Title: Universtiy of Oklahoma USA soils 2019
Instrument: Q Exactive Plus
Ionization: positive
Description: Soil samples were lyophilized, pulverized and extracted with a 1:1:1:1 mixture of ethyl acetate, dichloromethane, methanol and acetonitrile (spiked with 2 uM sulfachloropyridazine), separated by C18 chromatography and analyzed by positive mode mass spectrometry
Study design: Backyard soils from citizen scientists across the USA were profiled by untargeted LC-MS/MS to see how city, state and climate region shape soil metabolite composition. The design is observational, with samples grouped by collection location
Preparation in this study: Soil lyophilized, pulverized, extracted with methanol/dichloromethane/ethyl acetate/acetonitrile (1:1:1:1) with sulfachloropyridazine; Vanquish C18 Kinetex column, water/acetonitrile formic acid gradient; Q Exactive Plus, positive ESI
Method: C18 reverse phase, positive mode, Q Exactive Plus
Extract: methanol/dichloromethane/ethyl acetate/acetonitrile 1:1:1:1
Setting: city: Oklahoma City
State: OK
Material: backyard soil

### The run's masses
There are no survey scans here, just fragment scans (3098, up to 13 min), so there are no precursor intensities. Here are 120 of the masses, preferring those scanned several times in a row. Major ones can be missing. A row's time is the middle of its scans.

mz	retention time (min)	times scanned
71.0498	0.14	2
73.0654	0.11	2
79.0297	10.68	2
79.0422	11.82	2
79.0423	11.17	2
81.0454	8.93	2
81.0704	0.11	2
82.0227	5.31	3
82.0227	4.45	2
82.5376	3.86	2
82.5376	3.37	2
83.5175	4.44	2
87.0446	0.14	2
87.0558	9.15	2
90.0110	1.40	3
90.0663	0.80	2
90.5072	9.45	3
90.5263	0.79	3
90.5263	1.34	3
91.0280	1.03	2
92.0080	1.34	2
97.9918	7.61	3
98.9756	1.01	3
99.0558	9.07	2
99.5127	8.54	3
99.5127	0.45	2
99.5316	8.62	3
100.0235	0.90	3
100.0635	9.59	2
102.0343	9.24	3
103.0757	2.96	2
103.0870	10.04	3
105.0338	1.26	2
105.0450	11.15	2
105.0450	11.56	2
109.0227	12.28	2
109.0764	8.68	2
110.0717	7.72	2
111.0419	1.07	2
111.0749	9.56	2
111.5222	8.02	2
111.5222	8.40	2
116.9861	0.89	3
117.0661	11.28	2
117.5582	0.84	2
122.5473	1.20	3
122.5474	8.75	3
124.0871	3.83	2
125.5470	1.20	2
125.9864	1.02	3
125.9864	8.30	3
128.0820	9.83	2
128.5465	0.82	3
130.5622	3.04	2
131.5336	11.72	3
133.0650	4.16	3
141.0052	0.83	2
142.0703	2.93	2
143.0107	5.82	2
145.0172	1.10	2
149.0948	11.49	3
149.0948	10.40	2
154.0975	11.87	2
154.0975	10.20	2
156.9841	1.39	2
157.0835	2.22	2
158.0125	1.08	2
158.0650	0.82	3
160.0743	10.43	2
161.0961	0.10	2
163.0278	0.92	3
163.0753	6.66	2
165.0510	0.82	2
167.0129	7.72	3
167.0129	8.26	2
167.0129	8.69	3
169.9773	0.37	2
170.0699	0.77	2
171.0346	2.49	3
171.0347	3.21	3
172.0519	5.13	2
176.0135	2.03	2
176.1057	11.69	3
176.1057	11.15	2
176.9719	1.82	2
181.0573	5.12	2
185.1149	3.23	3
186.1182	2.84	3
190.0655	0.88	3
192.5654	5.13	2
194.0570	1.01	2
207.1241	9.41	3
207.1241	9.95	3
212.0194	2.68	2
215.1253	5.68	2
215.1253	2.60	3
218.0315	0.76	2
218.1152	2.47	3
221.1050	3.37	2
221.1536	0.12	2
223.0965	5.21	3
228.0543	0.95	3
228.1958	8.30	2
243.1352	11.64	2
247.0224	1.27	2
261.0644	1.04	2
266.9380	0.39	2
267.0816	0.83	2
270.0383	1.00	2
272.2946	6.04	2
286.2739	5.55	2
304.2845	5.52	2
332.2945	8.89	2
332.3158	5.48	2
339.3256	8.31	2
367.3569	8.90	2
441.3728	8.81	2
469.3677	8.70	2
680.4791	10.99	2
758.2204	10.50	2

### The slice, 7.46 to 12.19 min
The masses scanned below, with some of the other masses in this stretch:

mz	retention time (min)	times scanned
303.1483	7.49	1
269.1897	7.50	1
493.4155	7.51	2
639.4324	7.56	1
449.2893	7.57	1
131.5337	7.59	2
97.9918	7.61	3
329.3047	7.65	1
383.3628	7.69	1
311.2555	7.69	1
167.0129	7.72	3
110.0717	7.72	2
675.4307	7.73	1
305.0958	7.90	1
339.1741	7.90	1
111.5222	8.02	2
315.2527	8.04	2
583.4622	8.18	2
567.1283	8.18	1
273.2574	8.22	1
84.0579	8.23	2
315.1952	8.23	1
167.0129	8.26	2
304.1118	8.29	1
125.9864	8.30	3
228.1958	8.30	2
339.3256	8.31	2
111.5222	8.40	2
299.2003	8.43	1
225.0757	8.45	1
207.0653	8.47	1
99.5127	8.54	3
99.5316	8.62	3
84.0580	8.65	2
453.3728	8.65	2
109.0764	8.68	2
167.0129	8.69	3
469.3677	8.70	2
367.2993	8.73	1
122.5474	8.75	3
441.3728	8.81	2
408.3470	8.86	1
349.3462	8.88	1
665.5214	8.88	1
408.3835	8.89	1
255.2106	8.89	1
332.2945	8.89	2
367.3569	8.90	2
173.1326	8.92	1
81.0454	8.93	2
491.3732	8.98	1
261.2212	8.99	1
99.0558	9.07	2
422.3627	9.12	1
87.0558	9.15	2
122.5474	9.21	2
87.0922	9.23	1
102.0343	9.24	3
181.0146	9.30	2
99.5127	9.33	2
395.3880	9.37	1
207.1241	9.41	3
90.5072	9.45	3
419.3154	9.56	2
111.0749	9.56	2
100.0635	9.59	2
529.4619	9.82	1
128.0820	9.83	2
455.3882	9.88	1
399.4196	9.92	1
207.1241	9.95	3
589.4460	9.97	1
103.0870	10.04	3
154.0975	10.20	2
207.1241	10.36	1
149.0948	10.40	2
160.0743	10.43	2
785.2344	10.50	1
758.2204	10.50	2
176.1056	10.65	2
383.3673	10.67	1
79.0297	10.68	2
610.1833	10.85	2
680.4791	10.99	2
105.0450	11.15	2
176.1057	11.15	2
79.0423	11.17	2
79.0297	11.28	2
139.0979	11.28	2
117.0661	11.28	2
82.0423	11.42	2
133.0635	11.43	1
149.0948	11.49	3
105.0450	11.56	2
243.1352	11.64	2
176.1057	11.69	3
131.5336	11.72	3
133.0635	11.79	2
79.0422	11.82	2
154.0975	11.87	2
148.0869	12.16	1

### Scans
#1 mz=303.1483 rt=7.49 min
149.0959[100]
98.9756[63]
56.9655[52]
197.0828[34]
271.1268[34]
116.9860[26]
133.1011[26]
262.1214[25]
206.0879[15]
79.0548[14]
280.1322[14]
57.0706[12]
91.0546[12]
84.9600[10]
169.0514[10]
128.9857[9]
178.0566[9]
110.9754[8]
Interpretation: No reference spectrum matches. No confident formula. By mass alone: 133.1011 C10H13+, 91.0546 C7H7+, 79.0548 C6H7+, 57.0706 C4H9+.

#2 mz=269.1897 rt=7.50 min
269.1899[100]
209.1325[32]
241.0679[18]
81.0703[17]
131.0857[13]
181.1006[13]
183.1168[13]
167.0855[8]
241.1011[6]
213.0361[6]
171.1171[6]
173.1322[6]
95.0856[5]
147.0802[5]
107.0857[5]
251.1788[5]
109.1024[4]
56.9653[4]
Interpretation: Ion formula C19H25O+; adduct and structure open.
Fragment ions: m/z 269.1899 C19H25O+ (precursor); m/z 251.1788 C19H23+ loss of H2O; m/z 209.1325 C16H17+ loss of C3H8O; m/z 183.1168 C14H15+ loss of C5H10O; m/z 181.1006 C14H13+ loss of C5H12O; m/z 173.1322 C13H17+ loss of C6H8O; m/z 171.1171 C13H15+ loss of C6H10O; m/z 167.0855 C13H11+; m/z 147.0802 C10H11O+; m/z 131.0857 C10H11+; m/z 107.0857 C8H11+; m/z 95.0856 C7H11+; m/z 81.0703 C6H9+

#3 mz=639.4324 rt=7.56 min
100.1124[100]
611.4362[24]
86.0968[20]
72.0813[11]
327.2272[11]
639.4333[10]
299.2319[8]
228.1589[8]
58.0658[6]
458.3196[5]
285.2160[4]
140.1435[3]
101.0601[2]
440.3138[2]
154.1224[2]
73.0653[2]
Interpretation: Ion C33H59N4O8+, likely [M+H]+ of C33H58N4O8; structure open. Class: Peptidomimetics.
Fragment ions: m/z 639.4333 C33H59N4O8+ (precursor); m/z 611.4362 C32H59N4O7+ loss of CO; m/z 327.2272 C17H31N2O4+; m/z 228.1589 C12H22NO3+; m/z 100.1124 C6H14N+; m/z 86.0968 C5H12N+; m/z 72.0813 C4H10N+; m/z 58.0658 C3H8N+

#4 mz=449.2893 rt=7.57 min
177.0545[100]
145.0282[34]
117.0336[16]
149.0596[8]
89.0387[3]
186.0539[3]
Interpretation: Ion C26H41O6+, likely [M+H]+ of C26H40O6; structure open. Class: Cinnamic acids and derivatives.
Possible structures for C26H40O6 [M+H]+ (probability): 16-feruloyloxypalmitic acid, COc1cc(C=CC(=O)OCCCCCCCCCCCCCCCC(=O)O)ccc1O: 48%; COC(=O)CCCCCCCCCCCCCCOC(=O)C=Cc1ccc(O)c(OC)c1 (in silico): 3%; something else: 49%
Fragment ions: m/z 177.0545 C10H9O3+; m/z 149.0596 C9H9O2+; m/z 145.0282 C9H5O2+; m/z 117.0336 C8H5O+

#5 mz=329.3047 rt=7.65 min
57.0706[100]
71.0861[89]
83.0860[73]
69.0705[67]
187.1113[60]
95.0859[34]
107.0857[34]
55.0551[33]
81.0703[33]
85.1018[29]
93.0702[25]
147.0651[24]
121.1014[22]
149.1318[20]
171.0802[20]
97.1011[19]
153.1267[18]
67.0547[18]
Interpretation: Ion C20H41O3+, likely [M+H]+ of C20H40O3; structure open. Class: Fatty Acyls.
Possible structures for C20H40O3 [M+H]+ (probability): ethyl 9-hydroxyoctadecanoate, CCCCCCCCCC(O)CCCCCCCC(=O)OCC: 7%; ethyl 10-hydroxyoctadecanoate, CCCCCCCCC(O)CCCCCCCCC(=O)OCC: 7%; ethyl 12-hydroxyoctadecanoate, CCCCCCC(O)CCCCCCCCCCC(=O)OCC: 5%; 3-hydroxyeicosanoate, CCCCCCCCCCCCCCCCCC(O)CC(=O)O: 3%; something else: 78%
Fragment ions: m/z 153.1267 C10H17O+; m/z 149.1318 C11H17+; m/z 121.1014 C9H13+; m/z 107.0857 C8H11+; m/z 97.1011 C7H13+; m/z 95.0859 C7H11+; m/z 93.0702 C7H9+; m/z 85.1018 C6H13+; m/z 83.0860 C6H11+; m/z 81.0703 C6H9+; m/z 71.0861 C5H11+; m/z 69.0705 C5H9+; m/z 67.0547 C5H7+; m/z 57.0706 C4H9+; m/z 55.0551 C4H7+

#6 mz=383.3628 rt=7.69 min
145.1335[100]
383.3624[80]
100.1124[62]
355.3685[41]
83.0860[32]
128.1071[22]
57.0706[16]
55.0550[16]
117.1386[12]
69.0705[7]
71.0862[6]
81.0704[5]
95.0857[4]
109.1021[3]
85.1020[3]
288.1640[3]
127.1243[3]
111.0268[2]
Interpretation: Ion C23H47N2O2+, likely [M+H]+ of C23H46N2O2; structure open.
Fragment ions: m/z 383.3624 C23H47N2O2+ (precursor); m/z 355.3685 C22H47N2O+ loss of CO; m/z 145.1335 C7H17N2O+; m/z 128.1071 C7H14NO+; m/z 117.1386 C6H17N2+; m/z 100.1124 C6H14N+; m/z 95.0857 C7H11+; m/z 83.0860 C6H11+; m/z 81.0704 C6H9+; m/z 71.0862 C5H11+; m/z 69.0705 C5H9+; m/z 57.0706 C4H9+; m/z 55.0550 C4H7+

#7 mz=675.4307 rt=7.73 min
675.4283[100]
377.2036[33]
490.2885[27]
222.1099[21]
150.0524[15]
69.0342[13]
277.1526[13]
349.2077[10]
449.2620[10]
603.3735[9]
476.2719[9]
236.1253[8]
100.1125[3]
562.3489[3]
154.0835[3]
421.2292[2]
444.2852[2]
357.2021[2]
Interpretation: Best ion formula, uncertain: C34H60N4NaO8+.
Fragment ions: m/z 675.4283 C34H60N4NaO8+ (precursor); m/z 490.2885 C24H41N3NaO6+; m/z 476.2719 C23H39N3NaO6+; m/z 357.2021 C17H29N2O6+; m/z 277.1526 C13H22N2NaO3+; m/z 154.0835 C6H13NNaO2+; m/z 150.0524 C6H9NNaO2+; m/z 100.1125 C6H14N+; m/z 69.0342 C4H5O+

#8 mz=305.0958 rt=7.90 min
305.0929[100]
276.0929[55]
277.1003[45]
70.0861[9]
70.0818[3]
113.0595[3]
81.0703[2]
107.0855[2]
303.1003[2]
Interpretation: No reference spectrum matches. Candidate ion formulas, none certain: C15H17N2O3S+ 0.89. The first would be C15H16N2O3S as [M+H]+. Assuming C15H17N2O3S+: fragment formulas: 277.1003 C14H17N2O2S+, 113.0595 C6H9O2+. Neutral losses: CO to 277.1003.

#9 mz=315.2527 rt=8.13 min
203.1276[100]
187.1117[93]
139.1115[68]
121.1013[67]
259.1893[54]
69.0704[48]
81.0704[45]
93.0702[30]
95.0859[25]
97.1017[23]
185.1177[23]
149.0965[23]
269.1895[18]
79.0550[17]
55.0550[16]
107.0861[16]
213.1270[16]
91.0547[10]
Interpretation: [M+H]+ of C18H34O4; a weak lead is Dibutyl sebacate, CCCCOC(=O)CCCCCCCCC(=O)OCCCC or something close to it. Class: Fatty Acyls.
Possible structures for C18H34O4 [M+H]+ (probability): Dibutyl sebacate, CCCCOC(=O)CCCCCCCCC(=O)OCCCC: 15%; 1-O-butyl 10-O-(2-methylpropyl) decanedioate, CCCCOC(=O)CCCCCCCCC(=O)OCC(C)C: 5%; something else: 80%
Fragment ions: m/z 203.1276 C10H19O4+; m/z 185.1177 C10H17O3+; m/z 149.0965 C10H13O+; m/z 139.1115 C9H15O+; m/z 121.1013 C9H13+; m/z 107.0861 C8H11+; m/z 97.1017 C7H13+; m/z 95.0859 C7H11+; m/z 93.0702 C7H9+; m/z 91.0547 C7H7+; m/z 81.0704 C6H9+; m/z 79.0550 C6H7+; m/z 69.0704 C5H9+; m/z 55.0550 C4H7+

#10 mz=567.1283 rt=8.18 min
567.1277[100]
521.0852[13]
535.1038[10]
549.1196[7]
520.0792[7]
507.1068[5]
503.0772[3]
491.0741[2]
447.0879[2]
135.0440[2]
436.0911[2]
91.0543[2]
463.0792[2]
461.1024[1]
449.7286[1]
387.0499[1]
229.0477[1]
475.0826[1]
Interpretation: Ion C32H23O10+, likely [M+H]+ of C32H22O10; structure open. Class: Anthracenes.
Possible structures for C32H22O10 [M+H]+ (probability): Floribundone 1, COc1cc2c(c(O)c1-c1c(OC)cc(O)c3c1C(=O)c1cc(C)cc(O)c1C3=O)C(=O)c1c(O)cc(C)cc1C2=O: 6%; 7,7'-Biphyscion, COc1cc2c(c(O)c1-c1c(OC)cc3c(c1O)C(=O)c1c(O)cc(C)cc1C3=O)C(=O)c1c(O)cc(C)cc1C2=O: 5%; something else: 89%
Fragment ions: m/z 567.1277 C32H23O10+ (precursor); m/z 549.1196 C32H21O9+ loss of H2O; m/z 535.1038 C31H19O9+ loss of CH4O; m/z 521.0852 C30H17O9+ loss of C2H6O; m/z 520.0792 C30H16O9+•; m/z 507.1068 C30H19O8+ loss of C2H4O2; m/z 475.0826 C29H15O7+ loss of C3H8O3; m/z 461.1024 C29H17O6+; m/z 447.0879 C28H15O6+; m/z 135.0440 C8H7O2+; m/z 91.0543 C7H7+

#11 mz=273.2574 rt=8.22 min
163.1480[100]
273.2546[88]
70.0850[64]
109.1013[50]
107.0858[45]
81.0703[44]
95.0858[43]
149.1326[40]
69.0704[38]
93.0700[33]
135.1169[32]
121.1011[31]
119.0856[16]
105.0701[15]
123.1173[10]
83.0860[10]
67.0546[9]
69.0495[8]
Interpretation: Ion formula C20H33+; adduct and structure open.
Fragment ions: m/z 163.1480 C12H19+; m/z 149.1326 C11H17+; m/z 135.1169 C10H15+; m/z 123.1173 C9H15+; m/z 121.1011 C9H13+; m/z 119.0856 C9H11+; m/z 109.1013 C8H13+; m/z 107.0858 C8H11+; m/z 105.0701 C8H9+; m/z 95.0858 C7H11+; m/z 93.0700 C7H9+; m/z 83.0860 C6H11+; m/z 81.0703 C6H9+; m/z 69.0704 C5H9+; m/z 67.0546 C5H7+

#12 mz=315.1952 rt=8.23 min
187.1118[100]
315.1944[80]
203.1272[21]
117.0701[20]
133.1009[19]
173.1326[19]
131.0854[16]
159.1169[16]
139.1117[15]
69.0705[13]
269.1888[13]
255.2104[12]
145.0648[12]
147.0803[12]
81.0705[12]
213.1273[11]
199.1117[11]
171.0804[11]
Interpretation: Ion formula C20H27O3+; adduct and structure open.
Fragment ions: m/z 315.1944 C20H27O3+ (precursor); m/z 213.1273 C15H17O+; m/z 199.1117 C14H15O+; m/z 187.1118 C13H15O+; m/z 173.1326 C13H17+; m/z 171.0804 C12H11O+; m/z 159.1169 C12H15+; m/z 147.0803 C10H11O+; m/z 145.0648 C10H9O+; m/z 139.1117 C9H15O+; m/z 133.1009 C10H13+; m/z 131.0854 C10H11+; m/z 117.0701 C9H9+; m/z 81.0705 C6H9+; m/z 69.0705 C5H9+

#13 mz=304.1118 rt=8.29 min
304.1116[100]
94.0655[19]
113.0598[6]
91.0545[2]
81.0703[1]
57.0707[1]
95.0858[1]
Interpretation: Best ion formula, uncertain: C15H18N3O2S+.
Fragment ions: m/z 304.1116 C15H18N3O2S+ (precursor); m/z 113.0598 C6H9O2+; m/z 94.0655 C6H8N+; m/z 91.0545 C7H7+; m/z 81.0703 C6H9+

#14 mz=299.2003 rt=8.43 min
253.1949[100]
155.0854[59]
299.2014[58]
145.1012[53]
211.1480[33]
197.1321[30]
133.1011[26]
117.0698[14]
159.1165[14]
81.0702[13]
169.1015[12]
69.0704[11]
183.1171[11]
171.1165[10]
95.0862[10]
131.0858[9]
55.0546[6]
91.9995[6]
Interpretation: Ion formula C20H27O2+; adduct and structure open. Class: Prenol lipids.
Fragment ions: m/z 299.2014 C20H27O2+ (precursor); m/z 253.1949 C19H25+ loss of CH2O2; m/z 211.1480 C16H19+ loss of C4H8O2; m/z 197.1321 C15H17+; m/z 183.1171 C14H15+; m/z 171.1165 C13H15+; m/z 169.1015 C13H13+; m/z 159.1165 C12H15+; m/z 155.0854 C12H11+; m/z 145.1012 C11H13+; m/z 133.1011 C10H13+; m/z 131.0858 C10H11+; m/z 117.0698 C9H9+; m/z 95.0862 C7H11+; m/z 81.0702 C6H9+; m/z 69.0704 C5H9+; m/z 55.0546 C4H7+

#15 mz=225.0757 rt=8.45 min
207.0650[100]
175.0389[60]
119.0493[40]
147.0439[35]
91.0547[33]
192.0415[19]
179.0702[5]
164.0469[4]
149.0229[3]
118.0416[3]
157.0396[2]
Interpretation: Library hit: Sinapic acid; C11H12O5; [M+H]+; COc1cc(C=CC(=O)O)cc(OC)c1O. (Phenylpropanoids and polyketides / Cinnamic acids and derivatives).
Fragment ions: m/z 207.0650 C11H11O4+ loss of H2O; m/z 192.0415 C10H8O4+•; m/z 179.0702 C10H11O3+ loss of CH2O2; m/z 175.0389 C10H7O3+; m/z 149.0229 C8H5O3+ loss of C3H8O2; m/z 147.0439 C9H7O2+ coumaroyl acylium; m/z 119.0493 C8H7O+; m/z 91.0547 C7H7+ benzyl/tropylium

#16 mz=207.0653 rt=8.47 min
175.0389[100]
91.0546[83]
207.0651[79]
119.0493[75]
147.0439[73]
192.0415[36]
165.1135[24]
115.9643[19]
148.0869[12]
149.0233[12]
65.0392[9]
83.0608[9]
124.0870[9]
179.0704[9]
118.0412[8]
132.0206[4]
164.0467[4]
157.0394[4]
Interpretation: Elutes with scan 15, and the two masses fit one molecule, C11H12O5, as [M+H]+ there and [M+H-H2O]+ here. So this ion is probably C11H11O4+.
Fragment ions: m/z 207.0651 C11H11O4+ (precursor); m/z 192.0415 C10H8O4+•; m/z 179.0704 C10H11O3+ loss of CO; m/z 175.0389 C10H7O3+ loss of CH4O; m/z 149.0233 C8H5O3+ loss of C3H6O; m/z 147.0439 C9H7O2+ loss of C2H4O2; m/z 119.0493 C8H7O+ loss of C3H4O3; m/z 91.0546 C7H7+; m/z 65.0392 C5H5+

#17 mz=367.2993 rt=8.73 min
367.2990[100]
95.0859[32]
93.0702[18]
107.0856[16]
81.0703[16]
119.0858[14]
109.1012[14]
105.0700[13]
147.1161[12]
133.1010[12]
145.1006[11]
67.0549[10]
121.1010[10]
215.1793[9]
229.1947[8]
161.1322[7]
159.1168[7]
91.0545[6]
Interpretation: Ion formula C26H39O+; adduct and structure open.
Fragment ions: m/z 367.2990 C26H39O+ (precursor); m/z 229.1947 C17H25+; m/z 215.1793 C16H23+; m/z 161.1322 C12H17+; m/z 159.1168 C12H15+; m/z 147.1161 C11H15+; m/z 145.1006 C11H13+; m/z 133.1010 C10H13+; m/z 121.1010 C9H13+; m/z 119.0858 C9H11+; m/z 109.1012 C8H13+; m/z 107.0856 C8H11+; m/z 105.0700 C8H9+; m/z 95.0859 C7H11+; m/z 93.0702 C7H9+; m/z 91.0545 C7H7+; m/z 81.0703 C6H9+; m/z 67.0549 C5H7+

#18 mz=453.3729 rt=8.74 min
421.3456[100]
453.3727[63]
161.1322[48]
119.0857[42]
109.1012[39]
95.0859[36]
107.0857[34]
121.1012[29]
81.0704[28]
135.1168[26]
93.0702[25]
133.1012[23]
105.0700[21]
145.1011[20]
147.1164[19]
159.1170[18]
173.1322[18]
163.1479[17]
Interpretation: Ion formula C31H49O2+; adduct and structure open. Class: Prenol lipids.
Fragment ions: m/z 453.3727 C31H49O2+ (precursor); m/z 421.3456 C30H45O+ loss of CH4O; m/z 173.1322 C13H17+; m/z 163.1479 C12H19+; m/z 161.1322 C12H17+; m/z 159.1170 C12H15+; m/z 147.1164 C11H15+; m/z 145.1011 C11H13+; m/z 135.1168 C10H15+; m/z 133.1012 C10H13+; m/z 121.1012 C9H13+; m/z 119.0857 C9H11+; m/z 109.1012 C8H13+; m/z 107.0857 C8H11+; m/z 105.0700 C8H9+; m/z 95.0859 C7H11+; m/z 93.0702 C7H9+; m/z 81.0704 C6H9+

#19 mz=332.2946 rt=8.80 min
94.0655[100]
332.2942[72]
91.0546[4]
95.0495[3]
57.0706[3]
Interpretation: Ion C22H38NO+, likely [M+H]+ of C22H37NO; structure open. Class: Benzene and substituted derivatives.
Possible structures for C22H37NO [M+H]+ (probability): N-phenylhexadecanamide, CCCCCCCCCCCCCCCC(=O)Nc1ccccc1: 48%; something else: 52%
Fragment ions: m/z 332.2942 C22H38NO+ (precursor); m/z 94.0655 C6H8N+; m/z 91.0546 C7H7+

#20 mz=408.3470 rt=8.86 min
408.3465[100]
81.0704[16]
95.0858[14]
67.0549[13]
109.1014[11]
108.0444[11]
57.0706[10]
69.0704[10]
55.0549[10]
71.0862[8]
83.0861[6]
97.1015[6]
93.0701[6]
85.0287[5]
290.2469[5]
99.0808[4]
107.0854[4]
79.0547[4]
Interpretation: Best ion formula, uncertain: C25H46NO3+.
Fragment ions: m/z 408.3465 C25H46NO3+ (precursor); m/z 109.1014 C8H13+; m/z 108.0444 C6H6NO+; m/z 107.0854 C8H11+; m/z 99.0808 C6H11O+; m/z 97.1015 C7H13+; m/z 95.0858 C7H11+; m/z 93.0701 C7H9+; m/z 85.0287 C4H5O2+; m/z 83.0861 C6H11+; m/z 81.0704 C6H9+; m/z 79.0547 C6H7+; m/z 71.0862 C5H11+; m/z 69.0704 C5H9+; m/z 67.0549 C5H7+; m/z 57.0706 C4H9+; m/z 55.0549 C4H7+

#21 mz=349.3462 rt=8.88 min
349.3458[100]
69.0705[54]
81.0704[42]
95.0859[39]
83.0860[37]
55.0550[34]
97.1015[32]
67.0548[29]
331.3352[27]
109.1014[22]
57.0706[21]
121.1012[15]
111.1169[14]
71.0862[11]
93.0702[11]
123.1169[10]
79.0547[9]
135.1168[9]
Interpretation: Ion formula C24H45O+; adduct and structure open. Class: Fatty Acyls.
Fragment ions: m/z 349.3458 C24H45O+ (precursor); m/z 331.3352 C24H43+ loss of H2O; m/z 135.1168 C10H15+; m/z 123.1169 C9H15+; m/z 121.1012 C9H13+; m/z 111.1169 C8H15+; m/z 109.1014 C8H13+; m/z 97.1015 C7H13+; m/z 95.0859 C7H11+; m/z 93.0702 C7H9+; m/z 83.0860 C6H11+; m/z 81.0704 C6H9+; m/z 79.0547 C6H7+; m/z 71.0862 C5H11+; m/z 69.0705 C5H9+; m/z 67.0548 C5H7+; m/z 57.0706 C4H9+; m/z 55.0550 C4H7+

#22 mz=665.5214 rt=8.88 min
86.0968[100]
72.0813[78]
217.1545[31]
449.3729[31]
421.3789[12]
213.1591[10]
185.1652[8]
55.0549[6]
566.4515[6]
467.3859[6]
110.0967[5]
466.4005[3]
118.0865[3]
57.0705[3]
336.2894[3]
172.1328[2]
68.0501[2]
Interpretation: Best ion formula, uncertain: C37H69N4O6+.
Fragment ions: m/z 566.4515 C32H60N3O5+ loss of C5H9NO; m/z 467.3859 C27H51N2O4+; m/z 449.3729 C27H49N2O3+; m/z 421.3789 C26H49N2O2+; m/z 217.1545 C10H21N2O3+; m/z 213.1591 C11H21N2O2+; m/z 185.1652 C10H21N2O+; m/z 110.0967 C7H12N+; m/z 86.0968 C5H12N+; m/z 72.0813 C4H10N+; m/z 55.0549 C4H7+

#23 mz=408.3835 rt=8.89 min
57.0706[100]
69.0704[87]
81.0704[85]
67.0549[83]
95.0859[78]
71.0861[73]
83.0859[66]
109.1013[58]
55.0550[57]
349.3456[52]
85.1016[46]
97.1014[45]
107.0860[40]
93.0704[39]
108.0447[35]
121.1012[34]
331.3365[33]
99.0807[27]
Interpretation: Formula only (level 4): ion C26H50NO2+; adduct uncertain.
Fragment ions: m/z 349.3456 C24H45O+ loss of C2H5NO; m/z 331.3365 C24H43+ loss of C2H7NO2; m/z 121.1012 C9H13+; m/z 109.1013 C8H13+; m/z 108.0447 C6H6NO+; m/z 107.0860 C8H11+; m/z 99.0807 C6H11O+; m/z 97.1014 C7H13+; m/z 95.0859 C7H11+; m/z 93.0704 C7H9+; m/z 85.1016 C6H13+; m/z 83.0859 C6H11+; m/z 81.0704 C6H9+; m/z 71.0861 C5H11+; m/z 69.0704 C5H9+; m/z 67.0549 C5H7+; m/z 57.0706 C4H9+; m/z 55.0550 C4H7+

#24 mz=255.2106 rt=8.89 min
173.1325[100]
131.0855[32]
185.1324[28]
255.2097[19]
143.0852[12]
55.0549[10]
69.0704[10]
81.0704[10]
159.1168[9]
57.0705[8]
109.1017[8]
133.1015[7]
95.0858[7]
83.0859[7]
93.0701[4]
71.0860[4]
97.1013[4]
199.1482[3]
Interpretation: Ion formula C19H27+; adduct and structure open.
Possible structures (probability): 18-Norabieta-8,11,13-trien-4-ol, CC(C)c1ccc2c(c1)CCC1C(C)(O)CCCC21C as [M+H-H2O]+: 31%; C=C1CCCC2(C)c3ccc(C(C)C)cc3CCC12 as [M+H]+: 17%; CC1=CCC2(C)c3ccc(C(C)C)cc3CCC2C1 as [M+H]+: 4%; something else: 48%
Fragment ions: m/z 255.2097 C19H27+ (precursor); m/z 185.1324 C14H17+ loss of C5H10; m/z 173.1325 C13H17+ loss of C6H10; m/z 159.1168 C12H15+ loss of C7H12; m/z 143.0852 C11H11+; m/z 133.1015 C10H13+; m/z 131.0855 C10H11+; m/z 109.1017 C8H13+; m/z 95.0858 C7H11+; m/z 83.0859 C6H11+; m/z 81.0704 C6H9+; m/z 69.0704 C5H9+; m/z 57.0705 C4H9+; m/z 55.0549 C4H7+

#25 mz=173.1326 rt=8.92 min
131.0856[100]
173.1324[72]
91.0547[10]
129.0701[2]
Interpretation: Ion formula C13H17+; adduct and structure open.
Fragment ions: m/z 173.1324 C13H17+ (precursor); m/z 131.0856 C10H11+ loss of C3H6; m/z 91.0547 C7H7+ loss of C6H10

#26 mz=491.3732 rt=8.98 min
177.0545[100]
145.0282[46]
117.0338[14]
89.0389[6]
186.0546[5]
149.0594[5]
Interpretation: Ion formula C30H51O5+; adduct and structure open. Class: Cinnamic acids and derivatives.
Fragment ions: m/z 177.0545 C10H9O3+; m/z 149.0594 C9H9O2+; m/z 145.0282 C9H5O2+; m/z 117.0338 C8H5O+; m/z 89.0389 C7H5+

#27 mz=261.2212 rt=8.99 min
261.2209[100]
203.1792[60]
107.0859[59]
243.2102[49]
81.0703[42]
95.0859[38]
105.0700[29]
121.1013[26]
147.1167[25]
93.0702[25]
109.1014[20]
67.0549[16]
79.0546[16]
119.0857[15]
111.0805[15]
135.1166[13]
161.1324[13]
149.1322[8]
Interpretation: Ion formula C18H29O+; adduct and structure open. Class: Fatty Acyls.
Fragment ions: m/z 261.2209 C18H29O+ (precursor); m/z 243.2102 C18H27+ loss of H2O; m/z 203.1792 C15H23+ loss of C3H6O; m/z 161.1324 C12H17+; m/z 149.1322 C11H17+; m/z 147.1167 C11H15+; m/z 135.1166 C10H15+; m/z 121.1013 C9H13+; m/z 119.0857 C9H11+; m/z 111.0805 C7H11O+; m/z 109.1014 C8H13+; m/z 107.0859 C8H11+; m/z 105.0700 C8H9+; m/z 95.0859 C7H11+; m/z 93.0702 C7H9+; m/z 81.0703 C6H9+; m/z 79.0546 C6H7+; m/z 67.0549 C5H7+

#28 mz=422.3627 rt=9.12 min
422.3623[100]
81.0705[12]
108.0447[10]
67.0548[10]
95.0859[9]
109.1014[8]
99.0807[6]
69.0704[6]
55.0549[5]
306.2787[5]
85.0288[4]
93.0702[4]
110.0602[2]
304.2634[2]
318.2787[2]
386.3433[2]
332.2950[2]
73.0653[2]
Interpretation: Ion formula C26H48NO3+; adduct and structure open.
Fragment ions: m/z 422.3623 C26H48NO3+ (precursor); m/z 386.3433 C26H44NO+ loss of 2 H2O; m/z 332.2950 C22H38NO+ loss of C4H10O2; m/z 318.2787 C21H36NO+; m/z 306.2787 C20H36NO+; m/z 304.2634 C20H34NO+; m/z 110.0602 C6H8NO+; m/z 109.1014 C8H13+; m/z 108.0447 C6H6NO+; m/z 99.0807 C6H11O+; m/z 95.0859 C7H11+; m/z 93.0702 C7H9+; m/z 85.0288 C4H5O2+; m/z 81.0705 C6H9+; m/z 73.0653 C4H9O+; m/z 69.0704 C5H9+; m/z 67.0548 C5H7+; m/z 55.0549 C4H7+

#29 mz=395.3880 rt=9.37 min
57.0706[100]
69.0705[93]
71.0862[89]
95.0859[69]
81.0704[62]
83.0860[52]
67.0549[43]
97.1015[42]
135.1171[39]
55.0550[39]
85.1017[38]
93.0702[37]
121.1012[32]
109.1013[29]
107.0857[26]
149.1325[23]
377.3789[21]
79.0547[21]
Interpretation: Ion formula C26H51O2+; adduct and structure open.
Fragment ions: m/z 377.3789 C26H49O+ loss of H2O; m/z 149.1325 C11H17+; m/z 135.1171 C10H15+; m/z 121.1012 C9H13+; m/z 109.1013 C8H13+; m/z 107.0857 C8H11+; m/z 97.1015 C7H13+; m/z 95.0859 C7H11+; m/z 93.0702 C7H9+; m/z 85.1017 C6H13+; m/z 83.0860 C6H11+; m/z 81.0704 C6H9+; m/z 79.0547 C6H7+; m/z 71.0862 C5H11+; m/z 69.0705 C5H9+; m/z 67.0549 C5H7+; m/z 57.0706 C4H9+; m/z 55.0550 C4H7+

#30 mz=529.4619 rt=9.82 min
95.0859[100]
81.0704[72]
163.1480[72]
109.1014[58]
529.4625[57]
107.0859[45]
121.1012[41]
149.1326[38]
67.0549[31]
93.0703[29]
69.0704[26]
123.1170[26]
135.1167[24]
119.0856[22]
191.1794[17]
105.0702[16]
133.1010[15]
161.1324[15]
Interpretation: Ion formula C35H61O3+; adduct and structure open. Class: Prenol lipids.
Fragment ions: m/z 529.4625 C35H61O3+ (precursor); m/z 191.1794 C14H23+; m/z 163.1480 C12H19+; m/z 161.1324 C12H17+; m/z 149.1326 C11H17+; m/z 135.1167 C10H15+; m/z 133.1010 C10H13+; m/z 123.1170 C9H15+; m/z 121.1012 C9H13+; m/z 119.0856 C9H11+; m/z 109.1014 C8H13+; m/z 107.0859 C8H11+; m/z 105.0702 C8H9+; m/z 95.0859 C7H11+; m/z 93.0703 C7H9+; m/z 81.0704 C6H9+; m/z 69.0704 C5H9+; m/z 67.0549 C5H7+

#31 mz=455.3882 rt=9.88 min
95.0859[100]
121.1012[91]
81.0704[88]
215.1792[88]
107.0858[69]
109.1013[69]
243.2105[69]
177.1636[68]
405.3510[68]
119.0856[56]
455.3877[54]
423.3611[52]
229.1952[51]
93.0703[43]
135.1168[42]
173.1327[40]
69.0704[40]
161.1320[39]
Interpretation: Ion formula C31H51O2+; adduct and structure open. Class: Prenol lipids.
Fragment ions: m/z 455.3877 C31H51O2+ (precursor); m/z 423.3611 C30H47O+ loss of CH4O; m/z 405.3510 C30H45+; m/z 243.2105 C18H27+; m/z 229.1952 C17H25+; m/z 215.1792 C16H23+; m/z 177.1636 C13H21+; m/z 173.1327 C13H17+; m/z 161.1320 C12H17+; m/z 135.1168 C10H15+; m/z 121.1012 C9H13+; m/z 119.0856 C9H11+; m/z 109.1013 C8H13+; m/z 107.0858 C8H11+; m/z 95.0859 C7H11+; m/z 93.0703 C7H9+; m/z 81.0704 C6H9+; m/z 69.0704 C5H9+

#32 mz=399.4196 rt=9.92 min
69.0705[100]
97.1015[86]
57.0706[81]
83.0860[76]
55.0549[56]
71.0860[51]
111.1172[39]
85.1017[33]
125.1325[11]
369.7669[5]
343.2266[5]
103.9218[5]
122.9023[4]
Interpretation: Ion C26H55O2+, likely [M+H]+ of C26H54O2; structure open. Class: Fatty Acyls.
Possible structures for C26H54O2 [M+H]+ (probability): hexacosane-1,14-diol, CCCCCCCCCCCCC(O)CCCCCCCCCCCCCO: 7%; hexacosane-1,13-diol, CCCCCCCCCCCCCC(O)CCCCCCCCCCCCO: 6%; hexacosane-1,7-diol, CCCCCCCCCCCCCCCCCCCC(O)CCCCCCO: 5%; 1,26-Hexacosanediol, OCCCCCCCCCCCCCCCCCCCCCCCCCCO: 4%; hexacosane-1,10-diol, CCCCCCCCCCCCCCCCC(O)CCCCCCCCCO: 4%; something else: 74%
Fragment ions: m/z 125.1325 C9H17+; m/z 111.1172 C8H15+; m/z 97.1015 C7H13+; m/z 85.1017 C6H13+; m/z 83.0860 C6H11+; m/z 71.0860 C5H11+; m/z 69.0705 C5H9+; m/z 57.0706 C4H9+; m/z 55.0549 C4H7+

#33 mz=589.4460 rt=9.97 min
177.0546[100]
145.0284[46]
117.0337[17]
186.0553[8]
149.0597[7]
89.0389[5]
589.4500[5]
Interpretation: Ion formula C36H61O6+; adduct and structure open. Class: Cinnamic acids and derivatives.
Fragment ions: m/z 589.4500 C36H61O6+ (precursor); m/z 177.0546 C10H9O3+; m/z 149.0597 C9H9O2+; m/z 145.0284 C9H5O2+; m/z 117.0337 C8H5O+; m/z 89.0389 C7H5+

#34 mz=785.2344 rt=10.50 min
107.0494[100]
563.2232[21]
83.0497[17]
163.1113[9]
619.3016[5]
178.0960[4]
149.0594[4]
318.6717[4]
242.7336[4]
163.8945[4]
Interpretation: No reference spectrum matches. No confident formula. By mass alone: 107.0494 C7H7O+, 83.0497 C5H7O+.

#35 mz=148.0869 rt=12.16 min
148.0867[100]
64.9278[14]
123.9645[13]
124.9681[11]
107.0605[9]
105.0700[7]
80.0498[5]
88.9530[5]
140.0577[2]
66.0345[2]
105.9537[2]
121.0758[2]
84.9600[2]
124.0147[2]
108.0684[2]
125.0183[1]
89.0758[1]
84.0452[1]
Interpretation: Ion formula C8H10N3+; adduct and structure open.

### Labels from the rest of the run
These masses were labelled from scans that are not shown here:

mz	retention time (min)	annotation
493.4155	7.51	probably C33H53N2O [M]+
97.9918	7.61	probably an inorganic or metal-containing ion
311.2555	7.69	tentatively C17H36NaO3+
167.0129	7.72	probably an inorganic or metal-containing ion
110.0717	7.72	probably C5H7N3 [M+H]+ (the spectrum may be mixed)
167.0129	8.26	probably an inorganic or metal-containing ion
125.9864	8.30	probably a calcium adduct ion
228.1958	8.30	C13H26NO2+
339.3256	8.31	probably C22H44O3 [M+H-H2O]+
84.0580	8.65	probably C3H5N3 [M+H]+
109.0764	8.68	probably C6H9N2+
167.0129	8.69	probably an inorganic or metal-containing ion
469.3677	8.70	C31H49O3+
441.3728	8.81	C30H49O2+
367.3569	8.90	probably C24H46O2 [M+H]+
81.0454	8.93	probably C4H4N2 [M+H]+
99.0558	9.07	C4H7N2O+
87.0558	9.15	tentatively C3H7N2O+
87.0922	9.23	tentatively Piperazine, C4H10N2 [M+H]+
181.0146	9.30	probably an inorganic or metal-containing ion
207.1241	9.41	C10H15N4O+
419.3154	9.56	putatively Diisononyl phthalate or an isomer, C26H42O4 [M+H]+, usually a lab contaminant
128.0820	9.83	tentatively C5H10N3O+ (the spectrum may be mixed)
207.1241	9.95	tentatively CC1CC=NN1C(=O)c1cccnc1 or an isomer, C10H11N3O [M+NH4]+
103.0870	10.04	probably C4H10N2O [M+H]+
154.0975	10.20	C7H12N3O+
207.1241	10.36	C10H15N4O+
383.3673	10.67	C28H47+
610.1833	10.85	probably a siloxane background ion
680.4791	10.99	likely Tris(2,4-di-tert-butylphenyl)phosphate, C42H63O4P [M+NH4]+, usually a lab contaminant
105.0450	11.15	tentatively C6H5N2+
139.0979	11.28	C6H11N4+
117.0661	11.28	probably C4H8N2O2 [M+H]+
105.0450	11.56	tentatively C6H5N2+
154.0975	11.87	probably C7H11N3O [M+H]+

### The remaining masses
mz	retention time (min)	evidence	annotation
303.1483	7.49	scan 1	not assigned
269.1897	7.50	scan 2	C19H25O+
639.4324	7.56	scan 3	probably C33H58N4O8 [M+H]+
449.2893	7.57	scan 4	probably C26H40O6 [M+H]+
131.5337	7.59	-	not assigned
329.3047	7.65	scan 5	probably C20H40O3 [M+H]+
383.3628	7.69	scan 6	probably C23H46N2O2 [M+H]+
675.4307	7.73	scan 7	tentatively C34H60N4NaO8+
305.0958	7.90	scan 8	not assigned
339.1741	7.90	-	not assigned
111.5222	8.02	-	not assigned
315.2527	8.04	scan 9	tentatively Dibutyl sebacate or an isomer, C18H34O4 [M+H]+, usually a lab contaminant
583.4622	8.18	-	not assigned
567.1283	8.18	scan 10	probably C32H22O10 [M+H]+
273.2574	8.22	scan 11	C20H33+
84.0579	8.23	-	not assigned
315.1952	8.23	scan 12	C20H27O3+
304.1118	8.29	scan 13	tentatively C15H18N3O2S+
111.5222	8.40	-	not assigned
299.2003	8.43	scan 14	C20H27O2+
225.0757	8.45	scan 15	putatively Sinapic acid, C11H12O5 [M+H]+
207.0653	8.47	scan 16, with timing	probably [M+H-H2O]+ of the molecule that gives 225.0757 (putatively Sinapic acid)
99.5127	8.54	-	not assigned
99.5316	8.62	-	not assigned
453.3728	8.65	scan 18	C31H49O2+
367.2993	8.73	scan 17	C26H39O+
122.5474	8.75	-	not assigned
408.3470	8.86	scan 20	tentatively C25H46NO3+
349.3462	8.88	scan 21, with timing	probably [M+H-H2O]+ of the molecule that gives 367.3569 (C24H46O2)
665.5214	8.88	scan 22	tentatively C37H69N4O6+
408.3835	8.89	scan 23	C26H50NO2+
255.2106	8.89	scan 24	C19H27+
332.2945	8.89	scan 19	probably C22H37NO [M+H]+
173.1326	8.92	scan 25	C13H17+
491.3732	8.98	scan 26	C30H51O5+
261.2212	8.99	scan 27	C18H29O+
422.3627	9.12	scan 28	C26H48NO3+
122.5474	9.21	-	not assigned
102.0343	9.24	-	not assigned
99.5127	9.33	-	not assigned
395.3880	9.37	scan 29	C26H51O2+
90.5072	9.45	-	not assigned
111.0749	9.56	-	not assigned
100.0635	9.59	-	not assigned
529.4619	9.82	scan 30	C35H61O3+
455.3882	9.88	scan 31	C31H51O2+
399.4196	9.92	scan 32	probably C26H54O2 [M+H]+
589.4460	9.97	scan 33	C36H61O6+
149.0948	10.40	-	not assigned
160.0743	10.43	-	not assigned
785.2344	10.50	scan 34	not assigned
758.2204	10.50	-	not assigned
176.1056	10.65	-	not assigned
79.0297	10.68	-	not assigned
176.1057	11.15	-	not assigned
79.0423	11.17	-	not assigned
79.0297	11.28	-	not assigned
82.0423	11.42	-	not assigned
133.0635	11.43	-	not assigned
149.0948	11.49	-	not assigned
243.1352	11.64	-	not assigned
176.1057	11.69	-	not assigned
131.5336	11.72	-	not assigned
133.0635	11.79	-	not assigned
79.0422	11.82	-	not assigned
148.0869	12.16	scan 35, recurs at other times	probably C8H10N3+ (perhaps background, or a peak's tail)

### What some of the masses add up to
- At 8.45 min, 2 masses probably come from one molecule, putatively Sinapic acid (C11H12O5): 225.0757 [M+H]+ and 207.0653 [M+H-H2O]+.
- At 8.90 min, 2 masses probably come from one molecule, C24H46O2: 367.3569 [M+H]+ and 349.3462 [M+H-H2O]+.